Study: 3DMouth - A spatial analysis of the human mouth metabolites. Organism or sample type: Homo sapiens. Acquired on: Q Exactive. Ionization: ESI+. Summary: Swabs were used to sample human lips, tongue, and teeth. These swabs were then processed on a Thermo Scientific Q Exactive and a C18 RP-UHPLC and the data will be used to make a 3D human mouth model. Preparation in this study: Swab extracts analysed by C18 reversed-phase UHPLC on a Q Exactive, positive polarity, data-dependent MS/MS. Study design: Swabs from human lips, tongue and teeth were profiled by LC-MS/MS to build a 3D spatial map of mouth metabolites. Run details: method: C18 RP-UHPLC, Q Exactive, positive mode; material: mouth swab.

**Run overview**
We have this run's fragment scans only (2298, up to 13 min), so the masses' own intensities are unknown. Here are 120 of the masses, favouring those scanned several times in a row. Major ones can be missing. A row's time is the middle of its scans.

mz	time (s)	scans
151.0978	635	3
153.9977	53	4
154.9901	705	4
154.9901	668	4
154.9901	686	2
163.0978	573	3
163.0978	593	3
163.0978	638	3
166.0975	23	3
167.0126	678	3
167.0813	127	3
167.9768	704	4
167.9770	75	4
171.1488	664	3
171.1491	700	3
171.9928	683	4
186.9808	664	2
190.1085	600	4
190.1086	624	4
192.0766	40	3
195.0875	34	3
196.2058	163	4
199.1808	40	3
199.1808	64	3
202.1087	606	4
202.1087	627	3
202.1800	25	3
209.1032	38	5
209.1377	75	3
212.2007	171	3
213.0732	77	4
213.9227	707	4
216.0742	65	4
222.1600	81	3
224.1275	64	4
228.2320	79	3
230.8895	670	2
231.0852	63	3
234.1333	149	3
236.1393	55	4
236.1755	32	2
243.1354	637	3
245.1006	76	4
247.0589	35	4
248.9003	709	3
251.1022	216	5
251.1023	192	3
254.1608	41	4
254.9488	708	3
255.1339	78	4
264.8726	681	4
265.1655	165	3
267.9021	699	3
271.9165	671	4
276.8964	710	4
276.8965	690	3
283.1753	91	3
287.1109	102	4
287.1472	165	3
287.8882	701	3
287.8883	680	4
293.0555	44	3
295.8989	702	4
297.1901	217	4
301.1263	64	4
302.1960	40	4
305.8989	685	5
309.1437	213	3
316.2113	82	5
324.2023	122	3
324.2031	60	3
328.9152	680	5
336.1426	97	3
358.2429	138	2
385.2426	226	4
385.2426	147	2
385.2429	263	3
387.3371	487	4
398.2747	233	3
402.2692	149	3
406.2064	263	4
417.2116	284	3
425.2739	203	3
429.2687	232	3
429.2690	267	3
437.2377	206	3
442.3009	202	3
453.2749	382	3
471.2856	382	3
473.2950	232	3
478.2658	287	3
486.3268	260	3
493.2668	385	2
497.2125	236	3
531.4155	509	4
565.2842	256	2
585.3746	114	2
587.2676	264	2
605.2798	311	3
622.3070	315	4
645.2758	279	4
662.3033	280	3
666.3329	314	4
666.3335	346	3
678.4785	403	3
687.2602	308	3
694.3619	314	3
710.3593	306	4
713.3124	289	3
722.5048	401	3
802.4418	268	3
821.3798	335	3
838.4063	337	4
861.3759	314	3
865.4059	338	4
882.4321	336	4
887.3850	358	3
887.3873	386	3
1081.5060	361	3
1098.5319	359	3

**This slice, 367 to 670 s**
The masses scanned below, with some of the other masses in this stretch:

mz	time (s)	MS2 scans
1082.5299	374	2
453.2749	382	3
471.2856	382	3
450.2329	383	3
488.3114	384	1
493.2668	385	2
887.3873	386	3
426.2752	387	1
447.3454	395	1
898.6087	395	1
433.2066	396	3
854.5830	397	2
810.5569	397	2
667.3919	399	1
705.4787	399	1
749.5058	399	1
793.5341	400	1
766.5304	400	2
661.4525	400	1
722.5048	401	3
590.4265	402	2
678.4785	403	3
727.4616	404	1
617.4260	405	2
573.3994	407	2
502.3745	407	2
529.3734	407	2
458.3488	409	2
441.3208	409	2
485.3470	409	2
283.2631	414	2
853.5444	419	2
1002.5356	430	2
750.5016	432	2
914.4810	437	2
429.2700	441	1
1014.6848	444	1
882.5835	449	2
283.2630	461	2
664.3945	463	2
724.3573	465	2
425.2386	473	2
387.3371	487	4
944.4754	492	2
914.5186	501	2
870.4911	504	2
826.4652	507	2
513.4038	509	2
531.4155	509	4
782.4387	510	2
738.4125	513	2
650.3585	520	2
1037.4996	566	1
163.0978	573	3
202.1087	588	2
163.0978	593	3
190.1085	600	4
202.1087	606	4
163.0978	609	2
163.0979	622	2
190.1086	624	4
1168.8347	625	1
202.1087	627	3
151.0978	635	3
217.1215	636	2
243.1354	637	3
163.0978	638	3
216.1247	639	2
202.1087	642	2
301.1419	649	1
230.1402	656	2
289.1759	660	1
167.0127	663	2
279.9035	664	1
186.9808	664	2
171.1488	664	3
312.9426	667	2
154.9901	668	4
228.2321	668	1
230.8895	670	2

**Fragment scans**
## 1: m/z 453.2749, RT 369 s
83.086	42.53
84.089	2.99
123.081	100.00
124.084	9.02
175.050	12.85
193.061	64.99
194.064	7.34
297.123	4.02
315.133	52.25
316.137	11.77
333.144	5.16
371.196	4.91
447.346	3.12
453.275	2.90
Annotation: Ion formula probably C27H37N2O4+.
Peaks:
  m/z 453.275 C27H37N2O4+ (precursor)
  m/z 371.196 C21H27N2O4+
  m/z 315.133 C17H19N2O4+
  m/z 297.123 C17H17N2O3+
  m/z 193.061 C9H9N2O3+
  m/z 175.050 C9H7N2O2+
  m/z 123.081 C8H11O+
  m/z 83.086 C6H11+

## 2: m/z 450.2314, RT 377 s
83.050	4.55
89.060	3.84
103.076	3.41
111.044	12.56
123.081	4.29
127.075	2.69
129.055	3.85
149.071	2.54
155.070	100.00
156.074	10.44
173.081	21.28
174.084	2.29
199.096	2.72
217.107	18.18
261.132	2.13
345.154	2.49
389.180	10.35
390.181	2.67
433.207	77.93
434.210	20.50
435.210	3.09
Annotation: Likely 1,4,7,14,17,20-hexaoxacyclohexacosane-8,13,21,26-tetrone, O=C1CCCCC(=O)OCCOCCOC(=O)CCCCC(=O)OCCOCCO1 (C20H32O10, [M+NH4]+). Likely class: Carboxylic acids and derivatives.
Chance of each structure for C20H32O10 [M+NH4]+:
  1,4,7,14,17,20-hexaoxacyclohexacosane-8,13,21,26-tetrone, O=C1CCCCC(=O)OCCOCCOC(=O)CCCCC(=O)OCCOCCO1 (0.74)
  something else (0.26)
Peaks:
  m/z 433.207 C20H33O10+
  m/z 389.180 C18H29O9+
  m/z 217.107 C10H17O5+
  m/z 173.081 C8H13O4+
  m/z 123.081 C8H11O+
  m/z 111.044 C6H7O2+
  m/z 83.050 C5H7O+

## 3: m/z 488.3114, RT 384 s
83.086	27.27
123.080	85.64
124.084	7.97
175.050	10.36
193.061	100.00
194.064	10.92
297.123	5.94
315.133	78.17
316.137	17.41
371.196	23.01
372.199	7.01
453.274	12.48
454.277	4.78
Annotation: Likely formula C27H38N2O5 ([M+NH4]+, ion C27H42N3O5+).
Peaks:
  m/z 453.274 C27H37N2O4+
  m/z 371.196 C21H27N2O4+
  m/z 315.133 C17H19N2O4+
  m/z 193.061 C9H9N2O3+
  m/z 175.050 C9H7N2O2+
  m/z 123.080 C8H11O+
  m/z 83.086 C6H11+

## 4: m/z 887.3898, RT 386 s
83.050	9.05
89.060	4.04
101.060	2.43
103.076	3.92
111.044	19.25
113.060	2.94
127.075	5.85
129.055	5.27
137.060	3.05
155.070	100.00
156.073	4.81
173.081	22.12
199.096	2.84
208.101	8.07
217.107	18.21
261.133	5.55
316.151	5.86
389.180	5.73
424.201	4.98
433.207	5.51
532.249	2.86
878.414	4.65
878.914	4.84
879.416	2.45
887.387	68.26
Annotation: Likely formula C40H64O20 ([M+Na]+, ion C40H64NaO20+). Another ion of the same compound would help confirm this.
Peaks:
  m/z 887.387 C40H64NaO20+ (precursor)
  m/z 173.081 C8H13O4+
  m/z 129.055 C6H9O3+
  m/z 127.075 C7H11O2+
  m/z 111.044 C6H7O2+
  m/z 89.060 C4H9O2+
  m/z 83.050 C5H7O+

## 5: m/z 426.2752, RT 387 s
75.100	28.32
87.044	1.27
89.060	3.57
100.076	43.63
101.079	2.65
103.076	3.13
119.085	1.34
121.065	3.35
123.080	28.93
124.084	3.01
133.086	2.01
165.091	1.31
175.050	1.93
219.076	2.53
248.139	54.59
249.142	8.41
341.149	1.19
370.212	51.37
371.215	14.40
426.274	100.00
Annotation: Ion formula probably C25H36N3O3+.
Peaks:
  m/z 426.274 C25H36N3O3+ (precursor)
  m/z 370.212 C21H28N3O3+
  m/z 248.139 C13H18N3O2+
  m/z 219.076 C11H11N2O3+
  m/z 123.080 C8H11O+
  m/z 121.065 C8H9O+
  m/z 103.076 C5H11O2+
  m/z 100.076 C5H10NO+

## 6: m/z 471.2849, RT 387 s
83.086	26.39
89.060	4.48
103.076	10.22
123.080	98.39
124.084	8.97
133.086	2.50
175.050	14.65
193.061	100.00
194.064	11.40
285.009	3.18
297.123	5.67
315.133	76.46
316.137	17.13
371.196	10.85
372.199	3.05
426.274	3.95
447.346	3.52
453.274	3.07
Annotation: Elutes with scan 3, and the two masses fit one molecule, C27H38N2O5, as [M+NH4]+ there and [M+H]+ here. The ion is then C27H39N2O5+.
Peaks:
  m/z 371.196 C21H27N2O4+
  m/z 315.133 C17H19N2O4+
  m/z 297.123 C17H17N2O3+
  m/z 193.061 C9H9N2O3+
  m/z 175.050 C9H7N2O2+
  m/z 123.080 C8H11O+
  m/z 103.076 C5H11O2+
  m/z 83.086 C6H11+

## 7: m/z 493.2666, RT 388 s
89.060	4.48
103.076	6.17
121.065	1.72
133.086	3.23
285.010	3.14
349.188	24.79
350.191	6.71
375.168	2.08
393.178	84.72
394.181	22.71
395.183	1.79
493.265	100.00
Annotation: Appears at about the same time as scan 3, and the two masses fit one molecule, C27H38N2O5, as [M+NH4]+ there and [M+Na]+ here. That would make the ion C27H38N2NaO5+.
Peaks:
  m/z 493.265 C27H38N2NaO5+ (precursor)
  m/z 393.178 C21H26N2NaO4+
  m/z 349.188 C20H26N2NaO2+
  m/z 103.076 C5H11O2+

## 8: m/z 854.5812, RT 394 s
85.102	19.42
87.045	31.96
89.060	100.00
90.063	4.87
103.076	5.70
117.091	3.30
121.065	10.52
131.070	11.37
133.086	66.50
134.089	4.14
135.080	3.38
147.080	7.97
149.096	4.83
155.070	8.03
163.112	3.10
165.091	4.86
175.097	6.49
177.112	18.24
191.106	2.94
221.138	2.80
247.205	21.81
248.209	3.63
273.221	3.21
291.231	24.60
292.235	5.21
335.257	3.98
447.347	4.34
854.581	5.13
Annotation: [M+NH4]+ of C43H80O15; a weak lead is CCCCCCCCCc1ccc(OCCOCCOCCOCCOCCOCCOCCOCCOCCOCCOCCOCCOCCOCCO)cc1 or something close to it.
Chance of each structure for C43H80O15 [M+NH4]+:
  CCCCCCCCCc1ccc(OCCOCCOCCOCCOCCOCCOCCOCCOCCOCCOCCOCCOCCOCCO)cc1 (0.33)
  CCC(C)CCC(CC)c1ccc(OCCOCCOCCOCCOCCOCCOCCOCCOCCOCCOCCOCCOCCOCCO)cc1 (0.06)
  CCCCCCC(C)(C)c1ccc(OCCOCCOCCOCCOCCOCCOCCOCCOCCOCCOCCOCCOCCOCCO)cc1 (0.04)
  something else (0.57)
Peaks:
  m/z 854.581 C43H84NO15+ (precursor)
  m/z 447.347 C28H47O4+
  m/z 291.231 C19H31O2+
  m/z 247.205 C17H27O+
  m/z 177.112 C8H17O4+
  m/z 175.097 C8H15O4+
  m/z 165.091 C10H13O2+
  m/z 149.096 C10H13O+
  m/z 147.080 C10H11O+
  m/z 131.070 C6H11O3+
  m/z 121.065 C8H9O+
  m/z 103.076 C5H11O2+
  m/z 89.060 C4H9O2+
  m/z 87.045 C4H7O2+
  m/z 85.102 C6H13+

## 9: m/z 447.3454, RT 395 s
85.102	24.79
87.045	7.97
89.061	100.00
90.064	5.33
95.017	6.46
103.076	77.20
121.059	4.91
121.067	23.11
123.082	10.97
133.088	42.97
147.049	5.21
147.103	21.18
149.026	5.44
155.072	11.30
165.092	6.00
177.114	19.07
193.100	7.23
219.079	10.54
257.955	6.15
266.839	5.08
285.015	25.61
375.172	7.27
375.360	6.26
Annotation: Ion formula probably C28H47O4+. The call may need more than this one scan.
Chance of each structure for C28H46O4 [M+H]+:
  13'-Carboxy-gamma-tocopherol, Cc1c(O)cc2c(c1C)OC(C)(CCCC(C)CCCC(C)CCCC(C)C(=O)O)CC2 (0.26)
  COc1cc(C)c2c(c1)CCC(C)(CCCC(C)CCCC(C)CCCC(C)C(=O)O)O2 (0.03)
  something else (0.71)
Peaks:
  m/z 165.092 C10H13O2+
  m/z 123.082 C8H11O+
  m/z 103.076 C5H11O2+
  m/z 87.045 C4H7O2+
  m/z 85.102 C6H13+

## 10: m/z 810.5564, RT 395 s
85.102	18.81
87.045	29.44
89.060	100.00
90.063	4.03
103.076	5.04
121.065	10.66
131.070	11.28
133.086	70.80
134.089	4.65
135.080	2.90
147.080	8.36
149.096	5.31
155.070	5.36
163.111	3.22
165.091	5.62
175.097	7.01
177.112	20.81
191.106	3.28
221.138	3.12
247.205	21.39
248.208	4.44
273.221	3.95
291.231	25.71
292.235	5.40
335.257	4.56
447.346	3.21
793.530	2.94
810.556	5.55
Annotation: [M+NH4]+ of C41H76O14; a weak lead is CCCCCCCCCc1ccc(OCCOCCOCCOCCOCCOCCOCCOCCOCCOCCOCCOCCOCCO)cc1 or something close to it. Likely class: Phenol ethers.
Chance of each structure for C41H76O14 [M+NH4]+:
  CCCCCCCCCc1ccc(OCCOCCOCCOCCOCCOCCOCCOCCOCCOCCOCCOCCOCCO)cc1 (0.23)
  CCCCCCC(C)(C)c1ccc(OCCOCCOCCOCCOCCOCCOCCOCCOCCOCCOCCOCCOCCO)cc1 (0.05)
  CCC(C)CCC(CC)c1ccc(OCCOCCOCCOCCOCCOCCOCCOCCOCCOCCOCCOCCOCCO)cc1 (0.05)
  CCCCCC(C)(CC)c1ccc(OCCOCCOCCOCCOCCOCCOCCOCCOCCOCCOCCOCCOCCO)cc1 (0.03)
  something else (0.64)
Peaks:
  m/z 810.556 C41H80NO14+ (precursor)
  m/z 335.257 C21H35O3+
  m/z 291.231 C19H31O2+
  m/z 247.205 C17H27O+
  m/z 177.112 C8H17O4+
  m/z 175.097 C8H15O4+
  m/z 165.091 C10H13O2+
  m/z 149.096 C10H13O+
  m/z 147.080 C10H11O+
  m/z 131.070 C6H11O3+
  m/z 121.065 C8H9O+
  m/z 103.076 C5H11O2+
  m/z 89.060 C4H9O2+
  m/z 87.045 C4H7O2+
  m/z 85.102 C6H13+

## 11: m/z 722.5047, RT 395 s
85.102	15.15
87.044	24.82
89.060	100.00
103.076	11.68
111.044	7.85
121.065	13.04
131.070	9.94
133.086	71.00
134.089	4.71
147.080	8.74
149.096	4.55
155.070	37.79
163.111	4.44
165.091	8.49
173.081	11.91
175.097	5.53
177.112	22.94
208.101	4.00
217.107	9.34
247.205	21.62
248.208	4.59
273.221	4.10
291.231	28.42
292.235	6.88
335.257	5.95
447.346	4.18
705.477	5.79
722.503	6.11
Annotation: [M+NH4]+ of C37H68O12; a weak lead is CCCCCCCCCc1ccc(OCCOCCOCCOCCOCCOCCOCCOCCOCCOCCOCCO)cc1 or something close to it. Likely class: Phenol ethers.
Chance of each structure for C37H68O12 [M+NH4]+:
  CCCCCCCCCc1ccc(OCCOCCOCCOCCOCCOCCOCCOCCOCCOCCOCCO)cc1 (0.34)
  CCCCCCC(C)(C)c1ccc(OCCOCCOCCOCCOCCOCCOCCOCCOCCOCCOCCO)cc1 (0.09)
  CCC(C)CCC(CC)c1ccc(OCCOCCOCCOCCOCCOCCOCCOCCOCCOCCOCCO)cc1 (0.04)
  something else (0.53)
Peaks:
  m/z 722.503 C37H72NO12+ (precursor)
  m/z 705.477 C37H69O12+
  m/z 335.257 C21H35O3+
  m/z 291.231 C19H31O2+
  m/z 273.221 C19H29O+
  m/z 247.205 C17H27O+
  m/z 217.107 C10H17O5+
  m/z 177.112 C8H17O4+
  m/z 175.097 C8H15O4+
  m/z 173.081 C8H13O4+
  m/z 165.091 C10H13O2+
  m/z 163.111 C11H15O+
  m/z 149.096 C10H13O+
  m/z 147.080 C10H11O+
  m/z 131.070 C6H11O3+
  m/z 121.065 C8H9O+
  m/z 111.044 C6H7O2+
  m/z 103.076 C5H11O2+
  m/z 89.060 C4H9O2+
  m/z 87.044 C4H7O2+
  m/z 85.102 C6H13+

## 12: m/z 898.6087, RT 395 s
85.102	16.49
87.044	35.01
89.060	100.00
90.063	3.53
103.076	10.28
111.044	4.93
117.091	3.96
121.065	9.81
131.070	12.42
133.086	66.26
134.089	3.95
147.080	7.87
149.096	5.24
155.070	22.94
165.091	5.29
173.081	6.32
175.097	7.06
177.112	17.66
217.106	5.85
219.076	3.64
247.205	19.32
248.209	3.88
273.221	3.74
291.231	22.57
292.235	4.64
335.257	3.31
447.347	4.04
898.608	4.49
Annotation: [M+NH4]+ of C45H84O16; a weak lead is CCCCCCCCCc1ccc(OCCOCCOCCOCCOCCOCCOCCOCCOCCOCCOCCOCCOCCOCCOCCO)cc1 or something close to it.
Chance of each structure for C45H84O16 [M+NH4]+:
  CCCCCCCCCc1ccc(OCCOCCOCCOCCOCCOCCOCCOCCOCCOCCOCCOCCOCCOCCOCCO)cc1 (0.26)
  something else (0.74)
Peaks:
  m/z 898.608 C45H88NO16+ (precursor)
  m/z 447.347 C28H47O4+
  m/z 291.231 C19H31O2+
  m/z 247.205 C17H27O+
  m/z 217.106 C10H17O5+
  m/z 177.112 C8H17O4+
  m/z 175.097 C8H15O4+
  m/z 173.081 C8H13O4+
  m/z 165.091 C10H13O2+
  m/z 149.096 C10H13O+
  m/z 147.080 C10H11O+
  m/z 131.070 C6H11O3+
  m/z 121.065 C8H9O+
  m/z 111.044 C6H7O2+
  m/z 103.076 C5H11O2+
  m/z 89.060 C4H9O2+
  m/z 87.044 C4H7O2+
  m/z 85.102 C6H13+

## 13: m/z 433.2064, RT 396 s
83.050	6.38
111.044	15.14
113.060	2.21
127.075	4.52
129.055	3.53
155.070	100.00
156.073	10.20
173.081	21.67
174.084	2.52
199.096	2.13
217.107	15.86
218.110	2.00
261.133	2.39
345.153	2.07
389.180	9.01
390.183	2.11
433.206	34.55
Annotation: [M+H]+ of C20H32O10; best candidate, uncertain: 1,4,7,14,17,20-hexaoxacyclohexacosane-8,13,21,26-tetrone, O=C1CCCCC(=O)OCCOCCOC(=O)CCCCC(=O)OCCOCCO1. Likely class: Carboxylic acids and derivatives.
Chance of each structure for C20H32O10 [M+H]+:
  1,4,7,14,17,20-hexaoxacyclohexacosane-8,13,21,26-tetrone, O=C1CCCCC(=O)OCCOCCOC(=O)CCCCC(=O)OCCOCCO1 (0.67)
  something else (0.33)
Peaks:
  m/z 433.206 C20H33O10+ (precursor)
  m/z 389.180 C18H29O9+
  m/z 217.107 C10H17O5+
  m/z 173.081 C8H13O4+
  m/z 127.075 C7H11O2+
  m/z 111.044 C6H7O2+
  m/z 83.050 C5H7O+

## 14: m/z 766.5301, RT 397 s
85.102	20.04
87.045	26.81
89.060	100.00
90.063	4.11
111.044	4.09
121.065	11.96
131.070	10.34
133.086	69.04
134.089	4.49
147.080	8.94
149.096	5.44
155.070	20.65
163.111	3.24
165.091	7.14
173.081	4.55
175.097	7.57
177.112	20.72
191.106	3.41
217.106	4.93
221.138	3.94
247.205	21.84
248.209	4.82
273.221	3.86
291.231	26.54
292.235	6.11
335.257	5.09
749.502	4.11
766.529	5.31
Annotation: [M+NH4]+ of C39H72O13; a weak lead is CCCCCCCCCc1ccc(OCCOCCOCCOCCOCCOCCOCCOCCOCCOCCOCCOCCO)cc1 or something close to it.
Chance of each structure for C39H72O13 [M+NH4]+:
  CCCCCCCCCc1ccc(OCCOCCOCCOCCOCCOCCOCCOCCOCCOCCOCCOCCO)cc1 (0.33)
  CCCCCCC(C)(C)c1ccc(OCCOCCOCCOCCOCCOCCOCCOCCOCCOCCOCCOCCO)cc1 (0.04)
  something else (0.63)
Peaks:
  m/z 766.529 C39H76NO13+ (precursor)
  m/z 749.502 C39H73O13+
  m/z 335.257 C21H35O3+
  m/z 291.231 C19H31O2+
  m/z 247.205 C17H27O+
  m/z 217.106 C10H17O5+
  m/z 177.112 C8H17O4+
  m/z 175.097 C8H15O4+
  m/z 173.081 C8H13O4+
  m/z 165.091 C10H13O2+
  m/z 149.096 C10H13O+
  m/z 147.080 C10H11O+
  m/z 131.070 C6H11O3+
  m/z 121.065 C8H9O+
  m/z 111.044 C6H7O2+
  m/z 89.060 C4H9O2+
  m/z 87.045 C4H7O2+
  m/z 85.102 C6H13+

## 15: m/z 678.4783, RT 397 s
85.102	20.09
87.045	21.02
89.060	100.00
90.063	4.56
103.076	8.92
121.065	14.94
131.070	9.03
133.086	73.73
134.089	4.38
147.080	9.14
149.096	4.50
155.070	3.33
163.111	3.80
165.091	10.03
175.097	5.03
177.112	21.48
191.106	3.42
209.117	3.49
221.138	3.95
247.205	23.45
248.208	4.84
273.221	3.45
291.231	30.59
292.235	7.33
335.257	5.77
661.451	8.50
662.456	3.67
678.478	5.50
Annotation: [M+NH4]+ of C35H64O11; a weak lead is CCCCCCCCCc1ccc(OCCOCCOCCOCCOCCOCCOCCOCCOCCOCCO)cc1 or something close to it. Likely class: Phenol ethers.
Chance of each structure for C35H64O11 [M+NH4]+:
  CCCCCCCCCc1ccc(OCCOCCOCCOCCOCCOCCOCCOCCOCCOCCO)cc1 (0.18)
  CCCCCCC(C)(C)c1ccc(OCCOCCOCCOCCOCCOCCOCCOCCOCCOCCO)cc1 (0.14)
  CC(C)CC(C)CC(C)c1ccc(OCCOCCOCCOCCOCCOCCOCCOCCOCCOCCO)cc1 (0.06)
  something else (0.62)
Peaks:
  m/z 678.478 C35H68NO11+ (precursor)
  m/z 661.451 C35H65O11+
  m/z 335.257 C21H35O3+
  m/z 291.231 C19H31O2+
  m/z 247.205 C17H27O+
  m/z 177.112 C8H17O4+
  m/z 175.097 C8H15O4+
  m/z 165.091 C10H13O2+
  m/z 149.096 C10H13O+
  m/z 147.080 C10H11O+
  m/z 131.070 C6H11O3+
  m/z 121.065 C8H9O+
  m/z 103.076 C5H11O2+
  m/z 89.060 C4H9O2+
  m/z 87.045 C4H7O2+
  m/z 85.102 C6H13+

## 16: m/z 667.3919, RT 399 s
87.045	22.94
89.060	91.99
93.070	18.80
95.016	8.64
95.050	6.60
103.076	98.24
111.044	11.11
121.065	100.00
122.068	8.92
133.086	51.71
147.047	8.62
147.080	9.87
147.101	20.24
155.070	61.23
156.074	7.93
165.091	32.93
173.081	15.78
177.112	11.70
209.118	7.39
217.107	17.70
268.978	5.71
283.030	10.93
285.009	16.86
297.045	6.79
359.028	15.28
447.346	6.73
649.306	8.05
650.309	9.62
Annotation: [M+H]+ of C32H58O14; a weak lead is OCCOCCOCCOCCOCCOCCOCCOCCOCCOCCOCCOCCOCCOc1ccccc1 or something close to it. Likely class: Phenol ethers.
Chance of each structure for C32H58O14 [M+H]+:
  OCCOCCOCCOCCOCCOCCOCCOCCOCCOCCOCCOCCOCCOc1ccccc1 (0.29)
  COCCOCCOCCOCCOCCOCCOCCOCCOCCOCCOCCOCCOc1ccc(CO)cc1 (0.03)
  something else (0.68)
Peaks:
  m/z 297.045 C9H13O11+
  m/z 285.009 C7H9O12+
  m/z 283.030 C8H11O11+
  m/z 217.107 C10H17O5+
  m/z 209.118 C12H17O3+
  m/z 177.112 C8H17O4+
  m/z 173.081 C8H13O4+
  m/z 165.091 C10H13O2+
  m/z 147.101 C7H15O3+
  m/z 147.080 C10H11O+
  m/z 121.065 C8H9O+
  m/z 111.044 C6H7O2+
  m/z 103.076 C5H11O2+
  m/z 95.050 C6H7O+
  m/z 93.070 C7H9+
  m/z 89.060 C4H9O2+
  m/z 87.045 C4H7O2+

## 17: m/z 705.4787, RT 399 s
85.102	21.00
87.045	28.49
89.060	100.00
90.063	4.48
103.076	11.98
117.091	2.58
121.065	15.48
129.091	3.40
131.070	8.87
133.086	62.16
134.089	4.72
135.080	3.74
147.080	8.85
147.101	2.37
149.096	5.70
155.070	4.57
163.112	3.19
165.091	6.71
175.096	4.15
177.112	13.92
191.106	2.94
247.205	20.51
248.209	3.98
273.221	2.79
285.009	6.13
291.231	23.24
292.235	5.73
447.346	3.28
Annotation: Comes out with scan 11, and the two masses fit one molecule, C37H68O12, as [M+NH4]+ there and [M+H]+ here. [M+H]+ of C37H68O12; a weak lead is CCCCCCCCCc1ccc(OCCOCCOCCOCCOCCOCCOCCOCCOCCOCCOCCO)cc1 or something close to it. Likely class: Phenol ethers.
Chance of each structure for C37H68O12 [M+H]+:
  CCCCCCCCCc1ccc(OCCOCCOCCOCCOCCOCCOCCOCCOCCOCCOCCO)cc1 (0.38)
  CCCCCCC(C)(C)c1ccc(OCCOCCOCCOCCOCCOCCOCCOCCOCCOCCOCCO)cc1 (0.04)
  CCC(C)CCC(CC)c1ccc(OCCOCCOCCOCCOCCOCCOCCOCCOCCOCCOCCO)cc1 (0.03)
  something else (0.55)
Peaks:
  m/z 291.231 C19H31O2+
  m/z 285.009 C7H9O12+
  m/z 247.205 C17H27O+
  m/z 177.112 C8H17O4+
  m/z 175.096 C8H15O4+
  m/z 165.091 C10H13O2+
  m/z 149.096 C10H13O+
  m/z 147.080 C10H11O+
  m/z 131.070 C6H11O3+
  m/z 121.065 C8H9O+
  m/z 103.076 C5H11O2+
  m/z 89.060 C4H9O2+
  m/z 87.045 C4H7O2+
  m/z 85.102 C6H13+

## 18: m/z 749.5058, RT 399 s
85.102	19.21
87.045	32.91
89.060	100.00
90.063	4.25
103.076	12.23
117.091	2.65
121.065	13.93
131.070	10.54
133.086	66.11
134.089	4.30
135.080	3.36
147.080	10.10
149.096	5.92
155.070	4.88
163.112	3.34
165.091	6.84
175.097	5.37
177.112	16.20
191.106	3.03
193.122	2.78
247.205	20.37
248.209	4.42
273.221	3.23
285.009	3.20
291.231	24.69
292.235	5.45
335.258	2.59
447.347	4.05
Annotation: Elutes with scan 14, and together they fit one molecule, C39H72O13, as [M+NH4]+ there and [M+H]+ here. [M+H]+ of C39H72O13; a weak lead is CCCCCCCCCc1ccc(OCCOCCOCCOCCOCCOCCOCCOCCOCCOCCOCCOCCO)cc1 or something close to it. Likely class: Phenol ethers.
Chance of each structure for C39H72O13 [M+H]+:
  CCCCCCCCCc1ccc(OCCOCCOCCOCCOCCOCCOCCOCCOCCOCCOCCOCCO)cc1 (0.38)
  something else (0.62)
Peaks:
  m/z 291.231 C19H31O2+
  m/z 247.205 C17H27O+
  m/z 177.112 C8H17O4+
  m/z 175.097 C8H15O4+
  m/z 165.091 C10H13O2+
  m/z 149.096 C10H13O+
  m/z 147.080 C10H11O+
  m/z 131.070 C6H11O3+
  m/z 121.065 C8H9O+
  m/z 103.076 C5H11O2+
  m/z 89.060 C4H9O2+
  m/z 87.045 C4H7O2+
  m/z 85.102 C6H13+

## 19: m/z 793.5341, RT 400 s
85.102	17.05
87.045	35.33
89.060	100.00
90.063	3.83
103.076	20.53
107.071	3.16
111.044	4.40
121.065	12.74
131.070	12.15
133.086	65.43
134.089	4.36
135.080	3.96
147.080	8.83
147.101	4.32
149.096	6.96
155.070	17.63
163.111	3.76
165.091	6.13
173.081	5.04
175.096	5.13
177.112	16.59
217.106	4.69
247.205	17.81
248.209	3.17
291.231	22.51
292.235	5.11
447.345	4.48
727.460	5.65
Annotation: Comes out with scan 10, and the two masses fit one molecule, C41H76O14, as [M+NH4]+ there and [M+H]+ here. [M+H]+ of C41H76O14; a weak lead is CCCCCCCCCc1ccc(OCCOCCOCCOCCOCCOCCOCCOCCOCCOCCOCCOCCOCCO)cc1 or something close to it. Likely class: Phenol ethers.
Chance of each structure for C41H76O14 [M+H]+:
  CCCCCCCCCc1ccc(OCCOCCOCCOCCOCCOCCOCCOCCOCCOCCOCCOCCOCCO)cc1 (0.31)
  CCC(C)CCC(CC)c1ccc(OCCOCCOCCOCCOCCOCCOCCOCCOCCOCCOCCOCCOCCO)cc1 (0.05)
  CCCCCCC(C)(C)c1ccc(OCCOCCOCCOCCOCCOCCOCCOCCOCCOCCOCCOCCOCCO)cc1 (0.03)
  something else (0.61)
Peaks:
  m/z 727.460 C39H67O12+
  m/z 291.231 C19H31O2+
  m/z 247.205 C17H27O+
  m/z 217.106 C10H17O5+
  m/z 177.112 C8H17O4+
  m/z 175.096 C8H15O4+
  m/z 173.081 C8H13O4+
  m/z 165.091 C10H13O2+
  m/z 149.096 C10H13O+
  m/z 147.101 C7H15O3+
  m/z 147.080 C10H11O+
  m/z 131.070 C6H11O3+
  m/z 121.065 C8H9O+
  m/z 111.044 C6H7O2+
  m/z 103.076 C5H11O2+
  m/z 89.060 C4H9O2+
  m/z 87.045 C4H7O2+
  m/z 85.102 C6H13+

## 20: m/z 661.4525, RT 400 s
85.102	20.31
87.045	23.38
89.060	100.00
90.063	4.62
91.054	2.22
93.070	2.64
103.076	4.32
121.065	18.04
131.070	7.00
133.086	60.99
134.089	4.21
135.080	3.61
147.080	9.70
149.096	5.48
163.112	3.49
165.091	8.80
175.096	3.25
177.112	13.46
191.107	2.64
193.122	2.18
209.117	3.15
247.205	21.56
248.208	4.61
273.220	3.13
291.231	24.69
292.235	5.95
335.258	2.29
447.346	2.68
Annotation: Appears at about the same time as scan 15, and together they fit one molecule, C35H64O11, as [M+NH4]+ there and [M+H]+ here. [M+H]+ of C35H64O11; a weak lead is CCCCCCCCCc1ccc(OCCOCCOCCOCCOCCOCCOCCOCCOCCOCCO)cc1 or something close to it. Likely class: Phenol ethers.
Chance of each structure for C35H64O11 [M+H]+:
  CCCCCCCCCc1ccc(OCCOCCOCCOCCOCCOCCOCCOCCOCCOCCO)cc1 (0.28)
  CC(C)C(C)CC(C)(C)c1ccc(OCCOCCOCCOCCOCCOCCOCCOCCOCCOCCO)cc1 (0.07)
  CCCCCCC(C)(C)c1ccc(OCCOCCOCCOCCOCCOCCOCCOCCOCCOCCO)cc1 (0.03)
  CCC(C)CCC(CC)c1ccc(OCCOCCOCCOCCOCCOCCOCCOCCOCCOCCO)cc1 (0.03)
  CC(C)CCCCCCc1ccc(OCCOCCOCCOCCOCCOCCOCCOCCOCCOCCO)cc1 (0.03)
  something else (0.56)
Peaks:
  m/z 291.231 C19H31O2+
  m/z 247.205 C17H27O+
  m/z 177.112 C8H17O4+
  m/z 165.091 C10H13O2+
  m/z 149.096 C10H13O+
  m/z 147.080 C10H11O+
  m/z 131.070 C6H11O3+
  m/z 121.065 C8H9O+
  m/z 103.076 C5H11O2+
  m/z 89.060 C4H9O2+
  m/z 87.045 C4H7O2+
  m/z 85.102 C6H13+

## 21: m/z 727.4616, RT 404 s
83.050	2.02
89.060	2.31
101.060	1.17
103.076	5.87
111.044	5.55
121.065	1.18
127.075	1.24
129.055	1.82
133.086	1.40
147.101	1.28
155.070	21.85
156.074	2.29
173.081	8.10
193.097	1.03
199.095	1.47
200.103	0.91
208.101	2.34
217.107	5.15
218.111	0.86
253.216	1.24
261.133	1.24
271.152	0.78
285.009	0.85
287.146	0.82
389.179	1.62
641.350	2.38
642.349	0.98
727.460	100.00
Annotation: Elutes with scan 11, and together they fit one molecule, C37H68O12, as [M+NH4]+ there and [M+Na]+ here. So this ion is probably C37H68NaO12+.
Peaks:
  m/z 727.460 C37H68NaO12+ (precursor)
  m/z 641.350 C31H54NaO12+
  m/z 199.095 C8H16NaO4+
  m/z 173.081 C8H13O4+
  m/z 147.101 C7H15O3+
  m/z 129.055 C6H9O3+
  m/z 127.075 C7H11O2+
  m/z 121.065 C8H9O+
  m/z 111.044 C6H7O2+
  m/z 103.076 C5H11O2+
  m/z 101.060 C5H9O2+
  m/z 89.060 C4H9O2+
  m/z 83.050 C5H7O+

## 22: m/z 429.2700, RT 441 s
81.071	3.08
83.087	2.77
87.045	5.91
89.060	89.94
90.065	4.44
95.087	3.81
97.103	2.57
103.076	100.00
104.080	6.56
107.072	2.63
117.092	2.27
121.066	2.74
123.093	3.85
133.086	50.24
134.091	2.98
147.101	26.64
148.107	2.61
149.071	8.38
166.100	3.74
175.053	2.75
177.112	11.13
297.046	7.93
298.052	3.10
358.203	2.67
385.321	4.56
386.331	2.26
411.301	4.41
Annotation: Likely nonaethylene glycol monomethyl ether, COCCOCCOCCOCCOCCOCCOCCOCCOCCO (C19H40O10, [M+H]+). Likely class: Organooxygen compounds.
Chance of each structure for C19H40O10 [M+H]+:
  nonaethylene glycol monomethyl ether, COCCOCCOCCOCCOCCOCCOCCOCCOCCO (0.75)
  something else (0.25)
Peaks:
  m/z 177.112 C8H17O4+
  m/z 147.101 C7H15O3+ (*CCOCCOCCOC)
  m/z 103.076 C5H11O2+ (*CCOCCOC)
  m/z 89.060 C4H9O2+
  m/z 87.045 C4H7O2+

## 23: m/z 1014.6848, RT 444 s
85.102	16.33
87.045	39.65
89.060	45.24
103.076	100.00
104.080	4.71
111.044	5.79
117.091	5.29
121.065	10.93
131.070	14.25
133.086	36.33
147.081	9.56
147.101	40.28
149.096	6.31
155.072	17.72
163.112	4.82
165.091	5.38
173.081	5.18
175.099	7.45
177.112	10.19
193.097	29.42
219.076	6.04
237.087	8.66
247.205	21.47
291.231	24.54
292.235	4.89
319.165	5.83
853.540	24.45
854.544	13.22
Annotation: By mass alone: 89.060 C4H9O2+, 87.045 C4H7O2+, 85.102 C6H13+. No formula scored well. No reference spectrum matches.

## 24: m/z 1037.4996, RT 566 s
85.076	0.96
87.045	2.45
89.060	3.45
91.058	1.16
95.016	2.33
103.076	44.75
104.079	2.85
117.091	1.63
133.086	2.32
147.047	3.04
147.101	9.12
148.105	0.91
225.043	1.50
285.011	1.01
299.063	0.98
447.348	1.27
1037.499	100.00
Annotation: By mass alone: 89.060 C4H9O2+, 87.045 C4H7O2+. No formula scored well. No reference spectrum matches.

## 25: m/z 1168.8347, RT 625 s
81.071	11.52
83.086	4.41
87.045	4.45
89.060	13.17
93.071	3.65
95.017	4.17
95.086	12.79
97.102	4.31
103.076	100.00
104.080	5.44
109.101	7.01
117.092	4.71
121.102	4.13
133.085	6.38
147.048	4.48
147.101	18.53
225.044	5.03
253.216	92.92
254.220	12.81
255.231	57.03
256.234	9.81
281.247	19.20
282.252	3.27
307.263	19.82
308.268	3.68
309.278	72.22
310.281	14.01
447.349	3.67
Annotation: By mass alone: 109.101 C8H13+, 95.086 C7H11+, 89.060 C4H9O2+, 81.071 C6H9+. No formula scored well. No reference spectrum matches.

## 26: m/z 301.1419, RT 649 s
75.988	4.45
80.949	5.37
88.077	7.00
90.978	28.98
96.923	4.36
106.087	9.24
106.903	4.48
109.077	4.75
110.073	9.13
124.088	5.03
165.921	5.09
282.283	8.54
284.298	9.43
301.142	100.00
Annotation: By mass alone: 109.077 C6H9N2+, 106.087 C4H12NO2+, 88.077 C4H10NO+. No formula scored well. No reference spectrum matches.

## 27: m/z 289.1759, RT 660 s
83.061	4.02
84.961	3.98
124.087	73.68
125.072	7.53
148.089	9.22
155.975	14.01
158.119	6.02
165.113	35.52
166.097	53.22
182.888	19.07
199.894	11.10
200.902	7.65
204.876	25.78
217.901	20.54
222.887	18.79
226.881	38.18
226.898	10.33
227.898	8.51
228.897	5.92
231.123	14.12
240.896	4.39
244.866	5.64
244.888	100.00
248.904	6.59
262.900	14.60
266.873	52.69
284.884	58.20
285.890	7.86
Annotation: Ion formula probably C14H21N6O+. This scan alone may not settle the call. Some main peaks are unassigned, so the spectrum may be mixed.

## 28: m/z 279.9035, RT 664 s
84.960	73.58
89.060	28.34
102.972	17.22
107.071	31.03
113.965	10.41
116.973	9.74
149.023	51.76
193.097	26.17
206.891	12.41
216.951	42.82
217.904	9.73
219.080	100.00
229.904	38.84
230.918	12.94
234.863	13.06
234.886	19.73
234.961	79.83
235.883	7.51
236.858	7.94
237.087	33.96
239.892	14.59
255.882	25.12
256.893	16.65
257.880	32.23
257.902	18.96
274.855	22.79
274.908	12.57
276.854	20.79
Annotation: Reads as inorganic or metal-containing ion.

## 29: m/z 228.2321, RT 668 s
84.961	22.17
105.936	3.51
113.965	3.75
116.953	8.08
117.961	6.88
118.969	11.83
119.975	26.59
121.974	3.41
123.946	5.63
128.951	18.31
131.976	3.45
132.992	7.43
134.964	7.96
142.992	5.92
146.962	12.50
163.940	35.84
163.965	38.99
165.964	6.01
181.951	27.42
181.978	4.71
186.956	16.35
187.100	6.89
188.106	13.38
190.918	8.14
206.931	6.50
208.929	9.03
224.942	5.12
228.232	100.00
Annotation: Reads as inorganic or metal-containing ion.

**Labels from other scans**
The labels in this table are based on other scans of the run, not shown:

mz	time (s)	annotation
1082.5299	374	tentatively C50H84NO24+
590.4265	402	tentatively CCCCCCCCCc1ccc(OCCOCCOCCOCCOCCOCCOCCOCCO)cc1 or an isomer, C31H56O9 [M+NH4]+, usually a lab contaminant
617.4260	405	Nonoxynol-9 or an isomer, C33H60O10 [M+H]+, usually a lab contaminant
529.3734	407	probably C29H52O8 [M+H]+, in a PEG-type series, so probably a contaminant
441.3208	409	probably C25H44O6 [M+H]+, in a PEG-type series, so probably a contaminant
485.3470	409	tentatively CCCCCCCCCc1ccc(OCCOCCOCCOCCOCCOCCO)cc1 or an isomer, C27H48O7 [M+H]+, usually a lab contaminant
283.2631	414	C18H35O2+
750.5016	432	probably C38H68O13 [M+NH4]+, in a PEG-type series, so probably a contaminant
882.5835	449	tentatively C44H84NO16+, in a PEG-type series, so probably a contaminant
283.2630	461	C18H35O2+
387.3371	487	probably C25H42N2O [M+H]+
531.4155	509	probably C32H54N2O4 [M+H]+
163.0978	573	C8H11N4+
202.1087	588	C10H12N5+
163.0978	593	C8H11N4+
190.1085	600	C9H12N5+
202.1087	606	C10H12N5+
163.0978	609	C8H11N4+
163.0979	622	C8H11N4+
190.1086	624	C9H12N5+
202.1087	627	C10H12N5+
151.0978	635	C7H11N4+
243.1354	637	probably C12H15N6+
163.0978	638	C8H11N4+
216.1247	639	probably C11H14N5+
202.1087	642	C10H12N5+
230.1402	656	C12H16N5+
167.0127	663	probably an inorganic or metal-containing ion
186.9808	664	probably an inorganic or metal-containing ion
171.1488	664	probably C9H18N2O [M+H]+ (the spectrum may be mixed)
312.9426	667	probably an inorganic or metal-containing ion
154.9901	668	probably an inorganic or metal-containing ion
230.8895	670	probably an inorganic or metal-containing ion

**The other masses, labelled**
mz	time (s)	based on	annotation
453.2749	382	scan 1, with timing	probably [M+H-H2O]+ of the molecule that gives 488.3114 (C27H38N2O5)
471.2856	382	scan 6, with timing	probably [M+H]+ of the molecule that gives 488.3114 (C27H38N2O5)
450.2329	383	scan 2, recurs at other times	likely 1,4,7,14,17,20-hexaoxacyclohexacosane-8,13,21,26-tetrone, C20H32O10 [M+NH4]+, usually a lab contaminant (perhaps background, or a peak's tail)
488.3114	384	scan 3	probably C27H38N2O5 [M+NH4]+
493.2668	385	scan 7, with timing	probably [M+Na]+ of the molecule that gives 488.3114 (C27H38N2O5)
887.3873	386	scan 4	probably C40H64O20 [M+Na]+
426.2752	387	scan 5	tentatively C25H36N3O3+
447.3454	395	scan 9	tentatively C28H47O4+
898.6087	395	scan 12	tentatively CCCCCCCCCc1ccc(OCCOCCOCCOCCOCCOCCOCCOCCOCCOCCOCCOCCOCCOCCOCCO)cc1 or an isomer, C45H84O16 [M+NH4]+, usually a lab contaminant
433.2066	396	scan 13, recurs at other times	tentatively 1,4,7,14,17,20-hexaoxacyclohexacosane-8,13,21,26-tetrone, C20H32O10 [M+H]+, usually a lab contaminant (perhaps background, or a peak's tail)
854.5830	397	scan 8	tentatively CCCCCCCCCc1ccc(OCCOCCOCCOCCOCCOCCOCCOCCOCCOCCOCCOCCOCCOCCO)cc1 or an isomer, C43H80O15 [M+NH4]+, usually a lab contaminant
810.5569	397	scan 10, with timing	probably [M+NH4]+ of the molecule that gives 793.5341 (C41H76O14), usually a lab contaminant
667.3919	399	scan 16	tentatively OCCOCCOCCOCCOCCOCCOCCOCCOCCOCCOCCOCCOCCOc1ccccc1 or an isomer, C32H58O14 [M+H]+, usually a lab contaminant
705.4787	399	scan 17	tentatively CCCCCCCCCc1ccc(OCCOCCOCCOCCOCCOCCOCCOCCOCCOCCOCCO)cc1 or an isomer, C37H68O12 [M+H]+, usually a lab contaminant
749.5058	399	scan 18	tentatively CCCCCCCCCc1ccc(OCCOCCOCCOCCOCCOCCOCCOCCOCCOCCOCCOCCO)cc1 or an isomer, C39H72O13 [M+H]+, usually a lab contaminant
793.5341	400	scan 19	tentatively CCCCCCCCCc1ccc(OCCOCCOCCOCCOCCOCCOCCOCCOCCOCCOCCOCCOCCO)cc1 or an isomer, C41H76O14 [M+H]+, usually a lab contaminant
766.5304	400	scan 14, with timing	probably [M+NH4]+ of the molecule that gives 749.5058 (C39H72O13), usually a lab contaminant
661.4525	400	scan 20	tentatively CCCCCCCCCc1ccc(OCCOCCOCCOCCOCCOCCOCCOCCOCCOCCO)cc1 or an isomer, C35H64O11 [M+H]+, usually a lab contaminant
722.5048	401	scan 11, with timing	probably [M+NH4]+ of the molecule that gives 705.4787 (C37H68O12), usually a lab contaminant
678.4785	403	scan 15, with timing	probably [M+NH4]+ of the molecule that gives 661.4525 (C35H64O11), usually a lab contaminant
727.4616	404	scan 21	probably C37H68O12 [M+Na]+
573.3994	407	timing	probably [M+H]+ of the molecule that gives 590.4265 (tentatively CCCCCCCCCc1ccc(OCCOCCOCCOCCOCCOCCOCCOCCO)cc1 or an isomer), usually a lab contaminant
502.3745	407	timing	probably [M+NH4]+ of the molecule that gives 485.3470 (tentatively CCCCCCCCCc1ccc(OCCOCCOCCOCCOCCOCCO)cc1 or an isomer), usually a lab contaminant
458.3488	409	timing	probably [M+NH4]+ of the molecule that gives 441.3208 (C25H44O6), in a PEG-type series, so probably a contaminant
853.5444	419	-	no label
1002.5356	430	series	likely an ethoxylated polymer, one of a series 44.026 Da apart in neutral mass
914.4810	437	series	likely an ethoxylated polymer, one of a series 44.026 Da apart in neutral mass
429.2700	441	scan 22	likely nonaethylene glycol monomethyl ether, C19H40O10 [M+H]+, usually a lab contaminant
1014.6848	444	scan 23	no label
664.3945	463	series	likely an ethoxylated polymer, one of a series 44.026 Da apart in neutral mass
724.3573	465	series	likely an ethoxylated polymer, one of a series 44.026 Da apart in neutral mass
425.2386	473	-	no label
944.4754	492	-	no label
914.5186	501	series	likely an ethoxylated polymer, one of a series 44.026 Da apart in neutral mass
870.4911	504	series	likely an ethoxylated polymer, one of a series 44.026 Da apart in neutral mass
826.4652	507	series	likely an ethoxylated polymer, one of a series 44.026 Da apart in neutral mass
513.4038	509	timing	probably [M+H-H2O]+ of the molecule that gives 531.4155 (C32H54N2O4)
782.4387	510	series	likely an ethoxylated polymer, one of a series 44.026 Da apart in neutral mass
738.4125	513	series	likely an ethoxylated polymer, one of a series 44.026 Da apart in neutral mass
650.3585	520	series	likely an ethoxylated polymer, one of a series 44.026 Da apart in neutral mass
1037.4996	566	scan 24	no label
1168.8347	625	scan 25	no label
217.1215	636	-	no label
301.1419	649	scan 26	no label
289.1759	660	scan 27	tentatively C14H21N6O+ (the spectrum may be mixed)
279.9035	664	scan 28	probably an inorganic or metal-containing ion
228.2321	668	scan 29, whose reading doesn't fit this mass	no label

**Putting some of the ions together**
- At 384 s, 4 masses probably come from one molecule, C27H38N2O5: 488.3114 [M+NH4]+, 471.2856 [M+H]+, 493.2668 [M+Na]+ and 453.2749 [M+H-H2O]+.
- At 399 s, 2 masses probably come from one molecule, tentatively CCCCCCCCCc1ccc(OCCOCCOCCOCCOCCOCCOCCOCCOCCOCCOCCO)cc1 or an isomer (C37H68O12), usually a lab contaminant: 705.4787 [M+H]+ and 722.5048 [M+NH4]+.
- At 399 s, 2 masses probably come from one molecule, tentatively CCCCCCCCCc1ccc(OCCOCCOCCOCCOCCOCCOCCOCCOCCOCCOCCOCCO)cc1 or an isomer (C39H72O13), usually a lab contaminant: 749.5058 [M+H]+ and 766.5304 [M+NH4]+.
- At 400 s, 2 masses probably come from one molecule, tentatively CCCCCCCCCc1ccc(OCCOCCOCCOCCOCCOCCOCCOCCOCCOCCOCCOCCOCCO)cc1 or an isomer (C41H76O14), usually a lab contaminant: 793.5341 [M+H]+ and 810.5569 [M+NH4]+.
- At 400 s, 2 masses probably come from one molecule, tentatively CCCCCCCCCc1ccc(OCCOCCOCCOCCOCCOCCOCCOCCOCCOCCO)cc1 or an isomer (C35H64O11), usually a lab contaminant: 661.4525 [M+H]+ and 678.4785 [M+NH4]+.
- At 402 s, 2 masses probably come from one molecule, tentatively CCCCCCCCCc1ccc(OCCOCCOCCOCCOCCOCCOCCOCCO)cc1 or an isomer (C31H56O9), usually a lab contaminant: 590.4265 [M+NH4]+ and 573.3994 [M+H]+.
- At 409 s, 2 masses probably come from one molecule, C25H44O6, in a PEG-type series, so probably a contaminant: 441.3208 [M+H]+ and 458.3488 [M+NH4]+.
- At 409 s, 2 masses probably come from one molecule, tentatively CCCCCCCCCc1ccc(OCCOCCOCCOCCOCCOCCO)cc1 or an isomer (C27H48O7), usually a lab contaminant: 485.3470 [M+H]+ and 502.3745 [M+NH4]+.
- At 509 s, 2 masses probably come from one molecule, C32H54N2O4: 531.4155 [M+H]+ and 513.4038 [M+H-H2O]+.